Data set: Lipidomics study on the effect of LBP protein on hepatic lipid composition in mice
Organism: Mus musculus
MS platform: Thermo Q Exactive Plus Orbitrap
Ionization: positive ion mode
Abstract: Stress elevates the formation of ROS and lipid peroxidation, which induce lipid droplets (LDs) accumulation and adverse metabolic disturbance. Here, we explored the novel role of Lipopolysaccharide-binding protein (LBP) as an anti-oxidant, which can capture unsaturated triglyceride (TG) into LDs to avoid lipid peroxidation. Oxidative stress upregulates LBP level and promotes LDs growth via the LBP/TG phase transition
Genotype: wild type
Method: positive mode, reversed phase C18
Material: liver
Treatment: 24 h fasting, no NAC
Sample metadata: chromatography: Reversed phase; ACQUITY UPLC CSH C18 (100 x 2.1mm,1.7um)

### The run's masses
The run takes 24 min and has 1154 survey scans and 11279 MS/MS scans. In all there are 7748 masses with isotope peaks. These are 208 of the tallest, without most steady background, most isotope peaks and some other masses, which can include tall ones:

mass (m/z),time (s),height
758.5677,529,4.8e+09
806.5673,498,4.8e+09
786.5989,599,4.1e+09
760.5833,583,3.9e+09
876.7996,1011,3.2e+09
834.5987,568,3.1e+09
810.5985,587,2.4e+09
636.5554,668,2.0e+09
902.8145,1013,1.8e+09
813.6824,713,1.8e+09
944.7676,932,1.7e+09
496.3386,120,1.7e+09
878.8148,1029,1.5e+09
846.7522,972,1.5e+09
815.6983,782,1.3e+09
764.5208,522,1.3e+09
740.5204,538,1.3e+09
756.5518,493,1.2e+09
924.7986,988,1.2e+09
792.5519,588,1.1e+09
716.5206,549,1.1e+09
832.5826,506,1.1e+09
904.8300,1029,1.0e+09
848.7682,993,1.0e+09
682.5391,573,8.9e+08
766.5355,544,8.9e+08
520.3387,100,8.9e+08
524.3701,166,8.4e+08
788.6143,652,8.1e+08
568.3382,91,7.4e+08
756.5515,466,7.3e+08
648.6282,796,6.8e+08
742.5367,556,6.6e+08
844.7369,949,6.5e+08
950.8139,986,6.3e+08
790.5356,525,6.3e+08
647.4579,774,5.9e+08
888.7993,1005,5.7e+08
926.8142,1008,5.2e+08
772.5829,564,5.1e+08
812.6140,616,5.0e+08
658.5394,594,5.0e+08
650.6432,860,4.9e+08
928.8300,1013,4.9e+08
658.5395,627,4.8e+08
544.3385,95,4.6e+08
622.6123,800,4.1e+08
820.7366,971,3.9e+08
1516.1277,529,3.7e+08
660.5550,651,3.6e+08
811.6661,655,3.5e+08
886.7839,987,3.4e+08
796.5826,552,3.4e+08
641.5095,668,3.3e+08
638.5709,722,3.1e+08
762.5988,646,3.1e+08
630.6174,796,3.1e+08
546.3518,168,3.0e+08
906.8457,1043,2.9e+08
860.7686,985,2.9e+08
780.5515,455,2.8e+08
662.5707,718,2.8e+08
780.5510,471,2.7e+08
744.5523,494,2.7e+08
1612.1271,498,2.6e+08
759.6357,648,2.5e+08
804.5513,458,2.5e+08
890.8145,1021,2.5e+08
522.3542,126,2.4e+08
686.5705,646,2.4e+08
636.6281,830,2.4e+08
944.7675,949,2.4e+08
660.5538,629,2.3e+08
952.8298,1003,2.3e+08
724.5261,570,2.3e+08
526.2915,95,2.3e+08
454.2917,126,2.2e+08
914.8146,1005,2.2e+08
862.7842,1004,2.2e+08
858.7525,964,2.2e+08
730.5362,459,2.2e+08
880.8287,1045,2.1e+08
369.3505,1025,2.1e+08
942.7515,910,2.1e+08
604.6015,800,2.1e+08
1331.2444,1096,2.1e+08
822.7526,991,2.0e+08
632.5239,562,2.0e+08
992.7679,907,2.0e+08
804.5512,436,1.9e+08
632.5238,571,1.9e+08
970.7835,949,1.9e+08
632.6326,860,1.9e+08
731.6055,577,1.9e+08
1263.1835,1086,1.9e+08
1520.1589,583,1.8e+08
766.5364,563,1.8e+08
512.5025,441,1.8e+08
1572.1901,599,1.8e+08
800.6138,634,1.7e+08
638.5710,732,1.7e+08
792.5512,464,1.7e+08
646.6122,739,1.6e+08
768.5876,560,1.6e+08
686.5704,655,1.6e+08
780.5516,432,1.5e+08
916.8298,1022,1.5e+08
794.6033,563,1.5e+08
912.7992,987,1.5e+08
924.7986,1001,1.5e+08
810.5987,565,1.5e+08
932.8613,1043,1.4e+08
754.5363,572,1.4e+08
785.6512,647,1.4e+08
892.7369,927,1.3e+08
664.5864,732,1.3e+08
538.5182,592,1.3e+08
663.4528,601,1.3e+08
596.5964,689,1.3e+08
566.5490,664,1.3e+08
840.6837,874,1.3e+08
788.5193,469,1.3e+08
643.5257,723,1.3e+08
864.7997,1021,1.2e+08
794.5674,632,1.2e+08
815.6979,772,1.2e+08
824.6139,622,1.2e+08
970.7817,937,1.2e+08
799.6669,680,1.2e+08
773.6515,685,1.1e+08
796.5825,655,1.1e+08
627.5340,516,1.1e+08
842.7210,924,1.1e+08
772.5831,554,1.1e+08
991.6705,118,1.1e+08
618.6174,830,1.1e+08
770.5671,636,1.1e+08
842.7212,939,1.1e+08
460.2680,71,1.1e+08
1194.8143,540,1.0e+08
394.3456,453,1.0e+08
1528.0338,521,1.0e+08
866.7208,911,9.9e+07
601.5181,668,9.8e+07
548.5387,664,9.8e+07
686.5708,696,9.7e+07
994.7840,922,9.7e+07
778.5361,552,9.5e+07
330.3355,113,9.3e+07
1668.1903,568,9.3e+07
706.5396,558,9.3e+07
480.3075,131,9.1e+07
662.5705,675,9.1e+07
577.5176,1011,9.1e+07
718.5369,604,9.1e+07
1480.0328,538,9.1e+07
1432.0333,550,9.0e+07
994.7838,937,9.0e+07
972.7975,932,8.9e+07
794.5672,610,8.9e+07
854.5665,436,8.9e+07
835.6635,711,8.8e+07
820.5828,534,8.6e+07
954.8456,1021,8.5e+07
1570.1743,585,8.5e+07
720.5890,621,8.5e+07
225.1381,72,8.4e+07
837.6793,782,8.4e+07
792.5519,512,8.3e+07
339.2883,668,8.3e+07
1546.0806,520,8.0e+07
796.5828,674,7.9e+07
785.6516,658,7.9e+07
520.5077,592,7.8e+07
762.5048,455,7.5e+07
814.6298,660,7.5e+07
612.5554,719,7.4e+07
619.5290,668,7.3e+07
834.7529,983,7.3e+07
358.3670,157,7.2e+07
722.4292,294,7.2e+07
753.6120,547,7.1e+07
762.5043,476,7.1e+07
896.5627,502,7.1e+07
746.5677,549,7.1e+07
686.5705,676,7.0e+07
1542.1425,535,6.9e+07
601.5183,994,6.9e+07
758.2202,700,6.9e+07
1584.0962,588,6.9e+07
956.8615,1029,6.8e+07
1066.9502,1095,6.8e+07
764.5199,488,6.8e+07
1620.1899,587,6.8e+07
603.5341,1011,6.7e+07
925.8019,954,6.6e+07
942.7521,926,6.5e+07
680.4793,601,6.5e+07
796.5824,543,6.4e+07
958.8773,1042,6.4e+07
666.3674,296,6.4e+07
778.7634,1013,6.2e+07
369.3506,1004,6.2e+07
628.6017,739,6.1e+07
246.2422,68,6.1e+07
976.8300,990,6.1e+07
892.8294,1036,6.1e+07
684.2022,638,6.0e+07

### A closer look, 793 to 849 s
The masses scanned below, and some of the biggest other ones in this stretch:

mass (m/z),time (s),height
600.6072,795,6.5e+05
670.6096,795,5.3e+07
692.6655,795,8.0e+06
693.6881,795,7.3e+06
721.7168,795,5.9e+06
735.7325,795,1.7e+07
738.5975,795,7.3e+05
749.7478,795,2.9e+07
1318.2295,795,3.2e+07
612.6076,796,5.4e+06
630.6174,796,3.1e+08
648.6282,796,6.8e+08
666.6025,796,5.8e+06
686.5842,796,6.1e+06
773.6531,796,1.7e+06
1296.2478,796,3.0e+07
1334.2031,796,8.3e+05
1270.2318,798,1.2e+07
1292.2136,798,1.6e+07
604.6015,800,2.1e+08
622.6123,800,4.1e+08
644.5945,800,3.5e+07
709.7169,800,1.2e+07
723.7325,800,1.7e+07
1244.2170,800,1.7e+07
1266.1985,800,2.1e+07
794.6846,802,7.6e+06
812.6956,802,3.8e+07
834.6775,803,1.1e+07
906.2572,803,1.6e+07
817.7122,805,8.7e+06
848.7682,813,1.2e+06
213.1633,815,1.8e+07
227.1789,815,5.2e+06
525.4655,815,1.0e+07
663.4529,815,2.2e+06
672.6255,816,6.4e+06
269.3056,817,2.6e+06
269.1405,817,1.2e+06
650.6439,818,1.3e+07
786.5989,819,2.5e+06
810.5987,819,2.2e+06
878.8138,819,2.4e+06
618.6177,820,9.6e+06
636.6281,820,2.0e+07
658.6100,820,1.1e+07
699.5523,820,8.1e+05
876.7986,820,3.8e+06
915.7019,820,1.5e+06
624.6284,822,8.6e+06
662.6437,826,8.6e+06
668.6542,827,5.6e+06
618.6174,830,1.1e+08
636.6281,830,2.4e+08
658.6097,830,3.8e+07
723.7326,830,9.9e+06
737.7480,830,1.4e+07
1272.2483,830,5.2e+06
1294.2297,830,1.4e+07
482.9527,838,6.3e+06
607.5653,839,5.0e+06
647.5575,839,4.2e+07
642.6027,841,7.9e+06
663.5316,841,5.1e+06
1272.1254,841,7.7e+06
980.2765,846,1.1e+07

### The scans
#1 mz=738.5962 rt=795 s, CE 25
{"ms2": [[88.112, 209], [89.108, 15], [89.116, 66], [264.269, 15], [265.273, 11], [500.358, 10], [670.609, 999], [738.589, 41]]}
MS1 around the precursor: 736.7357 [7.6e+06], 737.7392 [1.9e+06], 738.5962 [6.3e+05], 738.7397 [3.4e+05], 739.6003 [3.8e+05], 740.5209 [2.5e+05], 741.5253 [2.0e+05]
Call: Fragments with one fitting formula: 88.112 C5H14N+. Candidate ion formulas, none certain: C42H80N3O7+, score 0.10.

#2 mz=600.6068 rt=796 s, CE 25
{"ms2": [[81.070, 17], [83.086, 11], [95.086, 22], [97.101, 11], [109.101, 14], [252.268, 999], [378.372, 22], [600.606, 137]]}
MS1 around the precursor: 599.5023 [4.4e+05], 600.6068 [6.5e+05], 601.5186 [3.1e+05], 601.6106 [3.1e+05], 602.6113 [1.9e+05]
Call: Candidate ion formulas, none certain: C41H78NO+, score 0.83.

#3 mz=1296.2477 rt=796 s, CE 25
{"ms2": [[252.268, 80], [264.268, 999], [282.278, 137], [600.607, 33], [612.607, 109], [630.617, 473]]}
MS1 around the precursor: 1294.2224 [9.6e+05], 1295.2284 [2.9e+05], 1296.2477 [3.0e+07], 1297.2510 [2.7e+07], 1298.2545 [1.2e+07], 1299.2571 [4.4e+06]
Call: The ion is C84H163N2O6+. Class: Sphingolipids.
Annotated peaks:
m/z 252.268 C17H34N+
m/z 264.268 C18H34N+
m/z 282.278 C18H36NO+

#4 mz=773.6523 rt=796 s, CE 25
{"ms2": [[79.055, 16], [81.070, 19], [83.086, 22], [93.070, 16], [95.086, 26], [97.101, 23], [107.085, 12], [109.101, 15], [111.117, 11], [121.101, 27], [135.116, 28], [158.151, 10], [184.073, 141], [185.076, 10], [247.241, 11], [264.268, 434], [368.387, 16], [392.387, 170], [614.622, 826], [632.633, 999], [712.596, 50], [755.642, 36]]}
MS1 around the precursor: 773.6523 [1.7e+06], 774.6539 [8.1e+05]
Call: The ion is C44H90N2O6P+. Class: Organic phosphoric acids and derivatives.
Annotated peaks:
m/z 184.073 C5H15NO4P+
m/z 264.268 C18H34N+
m/z 614.622 C42H80NO+
m/z 632.633 C42H82NO2+

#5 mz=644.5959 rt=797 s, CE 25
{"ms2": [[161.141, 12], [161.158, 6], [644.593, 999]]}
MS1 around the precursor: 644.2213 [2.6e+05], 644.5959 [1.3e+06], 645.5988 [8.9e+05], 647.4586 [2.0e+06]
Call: [M+Na]+ of Cer 40:1;O2, C40H79NO3. This ion alone may not settle the call.

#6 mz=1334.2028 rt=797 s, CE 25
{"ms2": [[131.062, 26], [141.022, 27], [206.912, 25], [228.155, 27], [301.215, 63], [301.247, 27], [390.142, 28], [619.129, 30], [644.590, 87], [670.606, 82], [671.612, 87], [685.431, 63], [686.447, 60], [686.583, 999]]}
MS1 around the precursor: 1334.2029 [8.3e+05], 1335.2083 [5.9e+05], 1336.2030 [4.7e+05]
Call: Appears at about the same time as scan 3, and the two masses fit one molecule, C84H162N2O6, as [M+H]+ there and [M+K]+ here. So this ion is probably C84H162KN2O6+.

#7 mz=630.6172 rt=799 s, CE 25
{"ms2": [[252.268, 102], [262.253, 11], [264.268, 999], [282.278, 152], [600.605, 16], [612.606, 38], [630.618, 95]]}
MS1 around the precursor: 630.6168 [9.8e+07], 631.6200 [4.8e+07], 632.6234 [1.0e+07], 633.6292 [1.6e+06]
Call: The ion is C42H80NO2+. Class: Sphingolipids.
Annotated peaks:
m/z 252.268 C17H34N+
m/z 264.268 C18H34N+
m/z 282.278 C18H36NO+
m/z 630.618 C42H80NO2+ (precursor)

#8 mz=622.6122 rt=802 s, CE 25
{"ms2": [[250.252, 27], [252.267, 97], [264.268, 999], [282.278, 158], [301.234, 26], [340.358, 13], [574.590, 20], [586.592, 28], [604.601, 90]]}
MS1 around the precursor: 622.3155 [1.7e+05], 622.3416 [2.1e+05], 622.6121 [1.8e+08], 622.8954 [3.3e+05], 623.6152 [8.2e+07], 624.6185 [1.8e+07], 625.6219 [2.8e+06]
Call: Comes out with scan 5, and together they fit one molecule, C40H79NO3, as [M+Na]+ there and [M+H]+ here. The fragments point to ceramide: Cer 18:1;O2/22:0, C40H79NO3, [M+H]+.
Annotated peaks:
m/z 282.278 C18H36NO+
m/z 604.601 C40H78NO2+

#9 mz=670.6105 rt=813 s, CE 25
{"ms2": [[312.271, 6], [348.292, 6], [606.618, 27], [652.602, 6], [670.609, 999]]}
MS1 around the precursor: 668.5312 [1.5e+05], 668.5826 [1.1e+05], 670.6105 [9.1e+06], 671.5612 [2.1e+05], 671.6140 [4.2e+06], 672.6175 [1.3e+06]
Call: Likely the lipid Cer 42:2;O2 (C42H81NO3, [M+Na]+). This ion alone may not settle the call.
Annotated peaks:
m/z 606.618 C40H80NO2+
m/z 652.602 C42H79NNaO2+
m/z 670.609 C42H81NNaO3+ (precursor)

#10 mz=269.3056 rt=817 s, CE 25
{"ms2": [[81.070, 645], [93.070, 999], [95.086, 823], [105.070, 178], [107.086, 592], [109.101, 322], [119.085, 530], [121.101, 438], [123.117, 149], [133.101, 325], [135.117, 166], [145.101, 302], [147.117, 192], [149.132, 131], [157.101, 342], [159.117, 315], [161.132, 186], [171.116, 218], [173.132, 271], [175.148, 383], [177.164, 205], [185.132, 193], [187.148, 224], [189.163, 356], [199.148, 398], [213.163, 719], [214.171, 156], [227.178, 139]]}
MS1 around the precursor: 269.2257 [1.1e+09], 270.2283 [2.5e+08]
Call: Unassigned. The spectrum may be mixed.

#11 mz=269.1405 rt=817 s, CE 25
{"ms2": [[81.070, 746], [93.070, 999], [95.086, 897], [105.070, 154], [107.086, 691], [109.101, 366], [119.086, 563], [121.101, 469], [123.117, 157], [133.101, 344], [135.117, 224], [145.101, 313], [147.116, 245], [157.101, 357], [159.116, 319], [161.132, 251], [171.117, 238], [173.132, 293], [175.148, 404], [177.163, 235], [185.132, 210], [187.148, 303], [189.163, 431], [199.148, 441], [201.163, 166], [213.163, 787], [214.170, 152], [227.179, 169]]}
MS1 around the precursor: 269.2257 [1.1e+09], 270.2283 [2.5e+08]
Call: Fragments with one fitting formula: 173.132 C13H17+, 159.116 C12H15+, 147.116 C11H15+, 145.101 C11H13+, 135.117 C10H15+, 133.101 C10H13+, 123.117 C9H15+, 121.101 C9H13+, 119.086 C9H11+, 109.101 C8H13+, 107.086 C8H11+, 105.070 C8H9+, 95.086 C7H11+, 93.070 C7H9+, 81.070 C6H9+. The spectrum may be mixed.

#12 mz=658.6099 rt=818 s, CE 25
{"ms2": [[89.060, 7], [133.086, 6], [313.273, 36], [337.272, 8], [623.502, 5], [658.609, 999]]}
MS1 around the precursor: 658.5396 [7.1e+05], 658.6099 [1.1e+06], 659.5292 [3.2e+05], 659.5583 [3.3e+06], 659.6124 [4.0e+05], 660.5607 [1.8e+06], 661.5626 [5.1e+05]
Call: The ion is C41H81NNaO3+. This ion alone may not settle the call.

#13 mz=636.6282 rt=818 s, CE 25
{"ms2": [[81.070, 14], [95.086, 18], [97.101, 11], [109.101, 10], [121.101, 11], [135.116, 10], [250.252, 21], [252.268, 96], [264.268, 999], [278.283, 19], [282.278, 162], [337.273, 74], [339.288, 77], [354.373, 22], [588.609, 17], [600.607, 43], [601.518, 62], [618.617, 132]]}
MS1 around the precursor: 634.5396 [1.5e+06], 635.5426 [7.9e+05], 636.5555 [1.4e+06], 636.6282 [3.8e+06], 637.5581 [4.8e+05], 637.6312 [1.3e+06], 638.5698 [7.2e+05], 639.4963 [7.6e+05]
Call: Cer 18:1;O2/23:0, C41H81NO3, [M+H]+; ceramide by its class-specific fragments.
Annotated peaks:
m/z 264.268 C18H34N+
m/z 282.278 C18H36NO+
m/z 337.273 C21H37O3+
m/z 339.288 C21H39O3+
m/z 600.607 C41H78NO+
m/z 618.617 C41H80NO2+

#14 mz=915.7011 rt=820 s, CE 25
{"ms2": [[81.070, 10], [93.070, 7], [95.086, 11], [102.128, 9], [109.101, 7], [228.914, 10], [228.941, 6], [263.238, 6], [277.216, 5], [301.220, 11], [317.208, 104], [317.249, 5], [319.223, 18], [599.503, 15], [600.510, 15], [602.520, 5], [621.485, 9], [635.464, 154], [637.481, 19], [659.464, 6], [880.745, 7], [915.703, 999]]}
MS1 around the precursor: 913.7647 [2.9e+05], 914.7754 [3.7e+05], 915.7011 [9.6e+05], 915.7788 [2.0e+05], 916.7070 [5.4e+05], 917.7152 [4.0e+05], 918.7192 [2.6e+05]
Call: Best ion formula, uncertain: C57H96NaO7+.
Annotated peaks:
m/z 81.070 C6H9+
m/z 93.070 C7H9+
m/z 95.086 C7H11+
m/z 109.101 C8H13+
m/z 263.238 C18H31O+
m/z 317.208 C18H30NaO3+
m/z 621.485 C39H66NaO4+
m/z 635.464 C39H64NaO5+
m/z 915.703 C57H96NaO7+ (precursor)

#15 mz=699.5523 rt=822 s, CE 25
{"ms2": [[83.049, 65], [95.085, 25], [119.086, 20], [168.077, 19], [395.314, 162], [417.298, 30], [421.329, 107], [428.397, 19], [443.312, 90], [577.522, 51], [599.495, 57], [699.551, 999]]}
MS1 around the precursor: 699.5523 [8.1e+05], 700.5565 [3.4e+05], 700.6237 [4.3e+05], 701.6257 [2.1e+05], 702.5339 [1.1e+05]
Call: Best ion formula, uncertain: C42H76NaO6+.
Annotated peaks:
m/z 83.049 C5H7O+
m/z 95.085 C7H11+
m/z 119.086 C9H11+
m/z 395.314 C22H44NaO4+
m/z 417.298 C24H42NaO4+
m/z 421.329 C24H46NaO4+
m/z 443.312 C26H44NaO4+
m/z 577.522 C37H69O4+
m/z 699.551 C42H76NaO6+ (precursor)

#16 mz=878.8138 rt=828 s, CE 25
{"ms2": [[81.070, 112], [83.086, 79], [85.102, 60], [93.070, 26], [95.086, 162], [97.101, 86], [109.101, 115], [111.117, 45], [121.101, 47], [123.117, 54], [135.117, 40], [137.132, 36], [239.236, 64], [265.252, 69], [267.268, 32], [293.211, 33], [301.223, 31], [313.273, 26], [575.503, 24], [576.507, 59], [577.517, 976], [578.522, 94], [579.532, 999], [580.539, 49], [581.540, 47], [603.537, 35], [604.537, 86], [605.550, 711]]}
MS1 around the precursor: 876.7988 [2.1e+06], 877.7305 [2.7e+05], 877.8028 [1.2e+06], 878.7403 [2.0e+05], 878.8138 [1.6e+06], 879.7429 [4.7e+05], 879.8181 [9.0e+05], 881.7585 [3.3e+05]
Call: triacylglycerol; TG 52:1; C55H104O6; [M+NH4]+.
Annotated peaks:
m/z 81.070 C6H9+
m/z 83.086 C6H11+
m/z 85.102 C6H13+
m/z 95.086 C7H11+
m/z 97.101 C7H13+
m/z 109.101 C8H13+
m/z 111.117 C8H15+
m/z 121.101 C9H13+
m/z 123.117 C9H15+
m/z 135.117 C10H15+
m/z 577.517 C37H69O4+
m/z 605.550 C39H73O4+

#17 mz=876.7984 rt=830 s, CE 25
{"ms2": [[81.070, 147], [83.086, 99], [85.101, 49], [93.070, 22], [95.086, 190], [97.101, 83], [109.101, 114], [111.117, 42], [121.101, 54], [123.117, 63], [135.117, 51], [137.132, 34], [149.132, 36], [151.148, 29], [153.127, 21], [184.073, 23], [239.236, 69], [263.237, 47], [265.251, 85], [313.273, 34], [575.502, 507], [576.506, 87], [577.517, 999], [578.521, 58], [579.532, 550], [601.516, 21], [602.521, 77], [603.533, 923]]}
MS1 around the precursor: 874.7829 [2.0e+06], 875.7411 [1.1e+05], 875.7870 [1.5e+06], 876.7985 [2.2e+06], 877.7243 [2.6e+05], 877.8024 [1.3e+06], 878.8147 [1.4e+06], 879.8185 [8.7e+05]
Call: triacylglycerol; TG 52:2; C55H102O6; [M+NH4]+.
Annotated peaks:
m/z 81.070 C6H9+
m/z 83.086 C6H11+
m/z 85.101 C6H13+
m/z 95.086 C7H11+
m/z 97.101 C7H13+
m/z 109.101 C8H13+
m/z 111.117 C8H15+
m/z 121.101 C9H13+
m/z 123.117 C9H15+
m/z 135.117 C10H15+
m/z 239.236 C16H31O+
m/z 263.237 C18H31O+
m/z 575.502 C37H67O4+
m/z 603.533 C39H71O4+

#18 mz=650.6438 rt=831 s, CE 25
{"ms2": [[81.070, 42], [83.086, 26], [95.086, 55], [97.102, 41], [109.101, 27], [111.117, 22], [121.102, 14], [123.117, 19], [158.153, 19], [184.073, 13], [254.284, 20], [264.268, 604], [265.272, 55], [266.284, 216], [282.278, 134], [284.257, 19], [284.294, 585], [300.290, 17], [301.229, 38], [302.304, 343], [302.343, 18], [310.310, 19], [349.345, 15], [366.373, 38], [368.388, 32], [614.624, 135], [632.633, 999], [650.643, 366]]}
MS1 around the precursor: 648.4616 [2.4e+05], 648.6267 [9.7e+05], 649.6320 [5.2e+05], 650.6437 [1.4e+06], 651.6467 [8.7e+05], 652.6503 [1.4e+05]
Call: Cer 18:1;O2/24:0, C42H83NO3, [M+H]+; ceramide by its class-specific fragments.
Annotated peaks:
m/z 81.070 C6H9+
m/z 95.086 C7H11+
m/z 97.102 C7H13+
m/z 264.268 C18H34N+
m/z 266.284 C18H36N+
m/z 284.294 C18H38NO+
m/z 302.304 C18H40NO2+
m/z 614.624 C42H80NO+
m/z 632.633 C42H82NO2+
m/z 650.643 C42H84NO3+ (precursor)

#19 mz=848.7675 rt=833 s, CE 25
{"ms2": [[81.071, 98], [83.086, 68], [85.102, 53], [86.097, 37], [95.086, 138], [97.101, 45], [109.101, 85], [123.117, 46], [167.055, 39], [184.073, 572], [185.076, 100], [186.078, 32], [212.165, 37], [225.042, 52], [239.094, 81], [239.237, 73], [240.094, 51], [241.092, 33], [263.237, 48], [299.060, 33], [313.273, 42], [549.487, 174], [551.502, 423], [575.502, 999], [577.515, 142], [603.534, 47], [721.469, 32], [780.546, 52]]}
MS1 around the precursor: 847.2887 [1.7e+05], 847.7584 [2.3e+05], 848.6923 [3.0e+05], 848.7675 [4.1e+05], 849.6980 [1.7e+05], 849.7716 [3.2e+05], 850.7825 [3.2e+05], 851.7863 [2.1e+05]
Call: Level 3: TG 50:2 | C53H98O6 | [M+NH4]+. Sum composition; the individual chains are not resolved.
Annotated peaks:
m/z 81.071 C6H9+
m/z 83.086 C6H11+
m/z 85.102 C6H13+
m/z 95.086 C7H11+
m/z 97.101 C7H13+
m/z 109.101 C8H13+
m/z 123.117 C9H15+
m/z 239.237 C16H31O+
m/z 263.237 C18H31O+
m/z 549.487 C35H65O4+
m/z 551.502 C35H67O4+
m/z 575.502 C37H67O4+
m/z 603.534 C39H71O4+

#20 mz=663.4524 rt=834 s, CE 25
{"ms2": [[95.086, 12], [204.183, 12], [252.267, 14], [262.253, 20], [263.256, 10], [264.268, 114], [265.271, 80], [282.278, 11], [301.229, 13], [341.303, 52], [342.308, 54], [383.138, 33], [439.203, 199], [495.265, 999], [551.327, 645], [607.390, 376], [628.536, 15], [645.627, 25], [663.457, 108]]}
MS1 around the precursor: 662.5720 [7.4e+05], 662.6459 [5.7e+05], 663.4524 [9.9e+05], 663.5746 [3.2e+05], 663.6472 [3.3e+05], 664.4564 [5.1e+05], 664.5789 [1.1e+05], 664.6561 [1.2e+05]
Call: Neutral formula C42H63O4P ([M+H]+); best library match Tris(2,4-di-tert-butylphenyl)phosphate, SMILES CC(C)(C)c1ccc(OP(=O)(Oc2ccc(C(C)(C)C)cc2C(C)(C)C)Oc2ccc(C(C)(C)C)cc2C(C)(C)C)c(C(C)(C)C)c1. (Organic acids and derivatives > Organic phosphoric acids and derivatives).
Annotated peaks:
m/z 439.203 C26H32O4P+
m/z 495.265 C30H40O4P+
m/z 551.327 C34H48O4P+
m/z 607.390 C38H56O4P+
m/z 663.457 C42H64O4P+ (precursor)

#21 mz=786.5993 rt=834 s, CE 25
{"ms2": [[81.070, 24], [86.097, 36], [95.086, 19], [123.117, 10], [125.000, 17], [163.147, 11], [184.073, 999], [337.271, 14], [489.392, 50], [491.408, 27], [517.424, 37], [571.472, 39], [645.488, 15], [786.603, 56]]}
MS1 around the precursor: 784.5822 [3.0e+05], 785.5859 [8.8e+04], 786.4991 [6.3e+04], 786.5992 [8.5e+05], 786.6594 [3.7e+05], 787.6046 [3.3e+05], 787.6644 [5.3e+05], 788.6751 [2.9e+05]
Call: Lipid: PC 36:2 (C44H84NO8P, [M+H]+).
Annotated peaks:
m/z 184.073 C5H15NO4P+
m/z 786.603 C44H85NO8P+ (precursor)

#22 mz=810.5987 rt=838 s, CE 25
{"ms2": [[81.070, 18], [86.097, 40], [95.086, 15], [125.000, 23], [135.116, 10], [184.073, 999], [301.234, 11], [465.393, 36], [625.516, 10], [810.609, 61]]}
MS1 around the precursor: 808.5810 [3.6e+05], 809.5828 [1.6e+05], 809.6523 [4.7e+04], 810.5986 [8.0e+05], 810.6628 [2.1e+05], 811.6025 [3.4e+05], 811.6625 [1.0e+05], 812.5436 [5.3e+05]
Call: phosphatidylcholine; PC 38:4; C46H84NO8P; [M+H]+. Sum composition; the individual chains are not resolved.
Annotated peaks:
m/z 184.073 C5H15NO4P+
m/z 810.609 C46H85NO8P+ (precursor)

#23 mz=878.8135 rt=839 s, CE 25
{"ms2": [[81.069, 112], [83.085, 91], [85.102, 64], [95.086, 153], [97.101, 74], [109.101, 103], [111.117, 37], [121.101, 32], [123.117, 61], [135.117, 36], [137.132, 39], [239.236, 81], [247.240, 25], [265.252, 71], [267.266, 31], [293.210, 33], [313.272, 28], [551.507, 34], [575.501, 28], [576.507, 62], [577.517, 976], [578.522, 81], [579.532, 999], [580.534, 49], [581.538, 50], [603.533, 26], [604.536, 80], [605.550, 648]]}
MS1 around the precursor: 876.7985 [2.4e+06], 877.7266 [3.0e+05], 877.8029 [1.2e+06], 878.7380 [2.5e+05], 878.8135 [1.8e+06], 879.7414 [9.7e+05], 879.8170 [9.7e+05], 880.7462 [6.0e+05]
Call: Lipid: TG 52:1 (C55H104O6, [M+NH4]+).
Annotated peaks:
m/z 81.069 C6H9+
m/z 83.085 C6H11+
m/z 85.102 C6H13+
m/z 95.086 C7H11+
m/z 97.101 C7H13+
m/z 109.101 C8H13+
m/z 123.117 C9H15+
m/z 239.236 C16H31O+
m/z 577.517 C37H69O4+
m/z 605.550 C39H73O4+

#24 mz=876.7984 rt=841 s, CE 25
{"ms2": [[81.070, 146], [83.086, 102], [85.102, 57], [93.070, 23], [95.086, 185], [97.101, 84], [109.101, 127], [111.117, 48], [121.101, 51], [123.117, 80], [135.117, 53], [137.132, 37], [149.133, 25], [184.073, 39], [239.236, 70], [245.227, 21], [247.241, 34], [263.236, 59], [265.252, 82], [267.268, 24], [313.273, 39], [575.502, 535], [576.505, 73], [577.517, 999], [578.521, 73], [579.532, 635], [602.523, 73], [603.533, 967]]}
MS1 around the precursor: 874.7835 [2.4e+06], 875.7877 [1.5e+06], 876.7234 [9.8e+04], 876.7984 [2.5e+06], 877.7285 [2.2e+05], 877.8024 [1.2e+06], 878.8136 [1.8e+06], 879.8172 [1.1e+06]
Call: [M+NH4]+ of TG 52:2, C55H102O6 (rule-based lipid annotation).
Annotated peaks:
m/z 81.070 C6H9+
m/z 83.086 C6H11+
m/z 85.102 C6H13+
m/z 95.086 C7H11+
m/z 97.101 C7H13+
m/z 109.101 C8H13+
m/z 111.117 C8H15+
m/z 121.101 C9H13+
m/z 123.117 C9H15+
m/z 135.117 C10H15+
m/z 239.236 C16H31O+
m/z 263.236 C18H31O+
m/z 575.502 C37H67O4+
m/z 603.533 C39H71O4+

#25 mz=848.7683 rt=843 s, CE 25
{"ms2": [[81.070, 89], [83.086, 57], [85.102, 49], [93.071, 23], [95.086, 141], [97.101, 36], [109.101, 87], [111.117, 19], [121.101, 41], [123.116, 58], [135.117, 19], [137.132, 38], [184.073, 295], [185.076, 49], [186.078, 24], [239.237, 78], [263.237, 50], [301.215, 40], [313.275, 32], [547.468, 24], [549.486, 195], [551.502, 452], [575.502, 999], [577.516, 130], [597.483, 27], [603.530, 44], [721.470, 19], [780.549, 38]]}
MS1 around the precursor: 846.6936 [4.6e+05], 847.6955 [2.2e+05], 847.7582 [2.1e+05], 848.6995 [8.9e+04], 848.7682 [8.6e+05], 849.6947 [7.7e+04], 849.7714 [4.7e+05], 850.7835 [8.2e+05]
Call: [M+NH4]+ of TG 50:2, C53H98O6 (rule-based lipid annotation). Sum composition; the individual chains are not resolved.
Annotated peaks:
m/z 81.070 C6H9+
m/z 83.086 C6H11+
m/z 85.102 C6H13+
m/z 95.086 C7H11+
m/z 109.101 C8H13+
m/z 121.101 C9H13+
m/z 123.116 C9H15+
m/z 239.237 C16H31O+
m/z 263.237 C18H31O+
m/z 551.502 C35H67O4+
m/z 575.502 C37H67O4+

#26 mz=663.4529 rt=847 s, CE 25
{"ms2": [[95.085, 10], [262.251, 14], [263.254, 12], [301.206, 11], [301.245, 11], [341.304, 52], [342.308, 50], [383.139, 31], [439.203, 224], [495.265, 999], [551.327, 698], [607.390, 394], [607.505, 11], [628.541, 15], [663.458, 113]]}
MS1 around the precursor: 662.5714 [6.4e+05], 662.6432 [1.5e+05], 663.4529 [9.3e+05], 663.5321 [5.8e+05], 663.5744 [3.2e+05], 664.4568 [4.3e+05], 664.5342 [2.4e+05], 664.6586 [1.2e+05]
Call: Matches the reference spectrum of Tris(2,4-di-tert-butylphenyl)phosphate. Formula C42H63O4P, ion [M+H]+, structure CC(C)(C)c1ccc(OP(=O)(Oc2ccc(C(C)(C)C)cc2C(C)(C)C)Oc2ccc(C(C)(C)C)cc2C(C)(C)C)c(C(C)(C)C)c1. (Organic acids and derivatives > Organic phosphoric acids and derivatives).
Annotated peaks:
m/z 383.139 C22H24O4P+
m/z 439.203 C26H32O4P+
m/z 495.265 C30H40O4P+
m/z 551.327 C34H48O4P+
m/z 607.390 C38H56O4P+
m/z 663.458 C42H64O4P+ (precursor)

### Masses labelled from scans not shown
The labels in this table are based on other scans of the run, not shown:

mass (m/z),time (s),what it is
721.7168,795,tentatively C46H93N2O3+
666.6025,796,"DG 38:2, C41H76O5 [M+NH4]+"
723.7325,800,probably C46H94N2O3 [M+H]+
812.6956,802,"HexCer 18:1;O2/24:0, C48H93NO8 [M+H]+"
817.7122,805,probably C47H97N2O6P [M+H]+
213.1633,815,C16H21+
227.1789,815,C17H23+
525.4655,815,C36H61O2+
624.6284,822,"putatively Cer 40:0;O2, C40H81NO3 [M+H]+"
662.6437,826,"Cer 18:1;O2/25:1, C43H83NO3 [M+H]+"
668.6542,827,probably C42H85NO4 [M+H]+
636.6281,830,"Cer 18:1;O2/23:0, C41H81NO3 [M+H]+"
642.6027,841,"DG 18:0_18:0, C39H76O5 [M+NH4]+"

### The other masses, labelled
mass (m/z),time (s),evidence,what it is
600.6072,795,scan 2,unknown
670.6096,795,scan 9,"likely Cer 42:2;O2, C42H81NO3 [M+Na]+"
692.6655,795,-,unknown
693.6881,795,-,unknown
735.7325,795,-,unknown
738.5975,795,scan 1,unknown
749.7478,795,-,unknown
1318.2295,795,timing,probably [2M+Na]+ of the molecule that gives 670.6096 (likely Cer 42:2;O2)
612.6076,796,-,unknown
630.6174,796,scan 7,C42H80NO2+
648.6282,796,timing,probably [M+H]+ of the molecule that gives 670.6096 (likely Cer 42:2;O2)
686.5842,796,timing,probably [M+K]+ of the molecule that gives 670.6096 (likely Cer 42:2;O2)
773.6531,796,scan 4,C44H90N2O6P+
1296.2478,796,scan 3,C84H163N2O6+
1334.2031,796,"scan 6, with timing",probably [2M+K]+ of the molecule that gives 670.6096 (likely Cer 42:2;O2)
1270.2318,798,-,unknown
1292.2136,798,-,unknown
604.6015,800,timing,probably [M+H-H2O]+ of the molecule that gives 622.6123 (Cer 18:1;O2/22:0)
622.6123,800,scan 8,"Cer 18:1;O2/22:0, C40H79NO3 [M+H]+"
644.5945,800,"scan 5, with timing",probably [M+Na]+ of the molecule that gives 622.6123 (Cer 18:1;O2/22:0)
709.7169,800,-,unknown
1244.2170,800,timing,probably [2M+H]+ of the molecule that gives 622.6123 (Cer 18:1;O2/22:0)
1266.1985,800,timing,probably [2M+Na]+ of the molecule that gives 622.6123 (Cer 18:1;O2/22:0)
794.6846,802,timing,probably [M+H-H2O]+ of the molecule that gives 812.6956 (HexCer 18:1;O2/24:0)
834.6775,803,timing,probably [M+Na]+ of the molecule that gives 812.6956 (HexCer 18:1;O2/24:0)
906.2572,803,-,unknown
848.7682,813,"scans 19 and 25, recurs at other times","TG 50:2, C53H98O6 [M+NH4]+ (perhaps background, or a peak's tail)"
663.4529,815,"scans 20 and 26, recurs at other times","putatively Tris(2,4-di-tert-butylphenyl)phosphate, C42H63O4P [M+H]+, usually a lab contaminant (perhaps background, or a peak's tail)"
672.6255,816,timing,probably [M+Na]+ of the molecule that gives 650.6439 (Cer 18:1;O2/24:0)
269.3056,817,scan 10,unknown
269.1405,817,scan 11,unknown
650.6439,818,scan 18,"Cer 18:1;O2/24:0, C42H83NO3 [M+H]+"
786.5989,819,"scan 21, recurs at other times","PC 36:2, C44H84NO8P [M+H]+ (perhaps background, or a peak's tail)"
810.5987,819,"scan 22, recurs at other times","PC 38:4, C46H84NO8P [M+H]+ (perhaps background, or a peak's tail)"
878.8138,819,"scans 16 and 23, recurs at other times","TG 52:1, C55H104O6 [M+NH4]+ (perhaps background, or a peak's tail)"
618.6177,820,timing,probably [M+H-H2O]+ of the molecule that gives 636.6281 (Cer 18:1;O2/23:0)
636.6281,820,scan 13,"Cer 18:1;O2/23:0, C41H81NO3 [M+H]+"
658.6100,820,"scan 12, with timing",probably [M+Na]+ of the molecule that gives 636.6281 (Cer 18:1;O2/23:0)
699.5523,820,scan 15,tentatively C42H76NaO6+
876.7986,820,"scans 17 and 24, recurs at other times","TG 52:2, C55H102O6 [M+NH4]+ (perhaps background, or a peak's tail)"
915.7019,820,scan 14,tentatively C57H96NaO7+
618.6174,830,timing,probably [M+H-H2O]+ of the molecule that gives 636.6281 (Cer 18:1;O2/23:0)
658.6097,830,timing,probably [M+Na]+ of the molecule that gives 636.6281 (Cer 18:1;O2/23:0)
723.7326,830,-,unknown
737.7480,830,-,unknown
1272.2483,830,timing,probably [2M+H]+ of the molecule that gives 636.6281 (Cer 18:1;O2/23:0)
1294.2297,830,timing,probably [2M+Na]+ of the molecule that gives 636.6281 (Cer 18:1;O2/23:0)
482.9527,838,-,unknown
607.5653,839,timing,probably [M+H-H2O]+ of the molecule that gives 642.6027 (DG 18:0_18:0)
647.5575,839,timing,probably [M+Na]+ of the molecule that gives 642.6027 (DG 18:0_18:0)
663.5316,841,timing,probably [M+K]+ of the molecule that gives 642.6027 (DG 18:0_18:0)
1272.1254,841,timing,probably [2M+Na]+ of the molecule that gives 642.6027 (DG 18:0_18:0)
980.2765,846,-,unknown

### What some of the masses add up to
- At 795 s, 5 masses probably come from one molecule, likely Cer 42:2;O2 (C42H81NO3): 670.6096 [M+Na]+, 648.6282 [M+H]+, 686.5842 [M+K]+, 1318.2295 [2M+Na]+ and 1334.2031 [2M+K]+.
- At 800 s, 5 masses probably come from one molecule, Cer 18:1;O2/22:0 (C40H79NO3): 622.6123 [M+H]+, 644.5945 [M+Na]+, 604.6015 [M+H-H2O]+, 1244.2170 [2M+H]+ and 1266.1985 [2M+Na]+.
- At 802 s, 3 masses probably come from one molecule, HexCer 18:1;O2/24:0 (C48H93NO8): 812.6956 [M+H]+, 834.6775 [M+Na]+ and 794.6846 [M+H-H2O]+.
- At 818 s, 2 masses probably come from one molecule, Cer 18:1;O2/24:0 (C42H83NO3): 650.6439 [M+H]+ and 672.6255 [M+Na]+.
- At 820 s, 3 masses probably come from one molecule, Cer 18:1;O2/23:0 (C41H81NO3): 636.6281 [M+H]+, 658.6100 [M+Na]+ and 618.6177 [M+H-H2O]+.
- At 830 s, 5 masses probably come from one molecule, Cer 18:1;O2/23:0 (C41H81NO3): 636.6281 [M+H]+, 658.6097 [M+Na]+, 618.6174 [M+H-H2O]+, 1272.2483 [2M+H]+ and 1294.2297 [2M+Na]+.
- At 841 s, 5 masses probably come from one molecule, DG 18:0_18:0 (C39H76O5): 642.6027 [M+NH4]+, 647.5575 [M+Na]+, 663.5316 [M+K]+, 607.5653 [M+H-H2O]+ and 1272.1254 [2M+Na]+.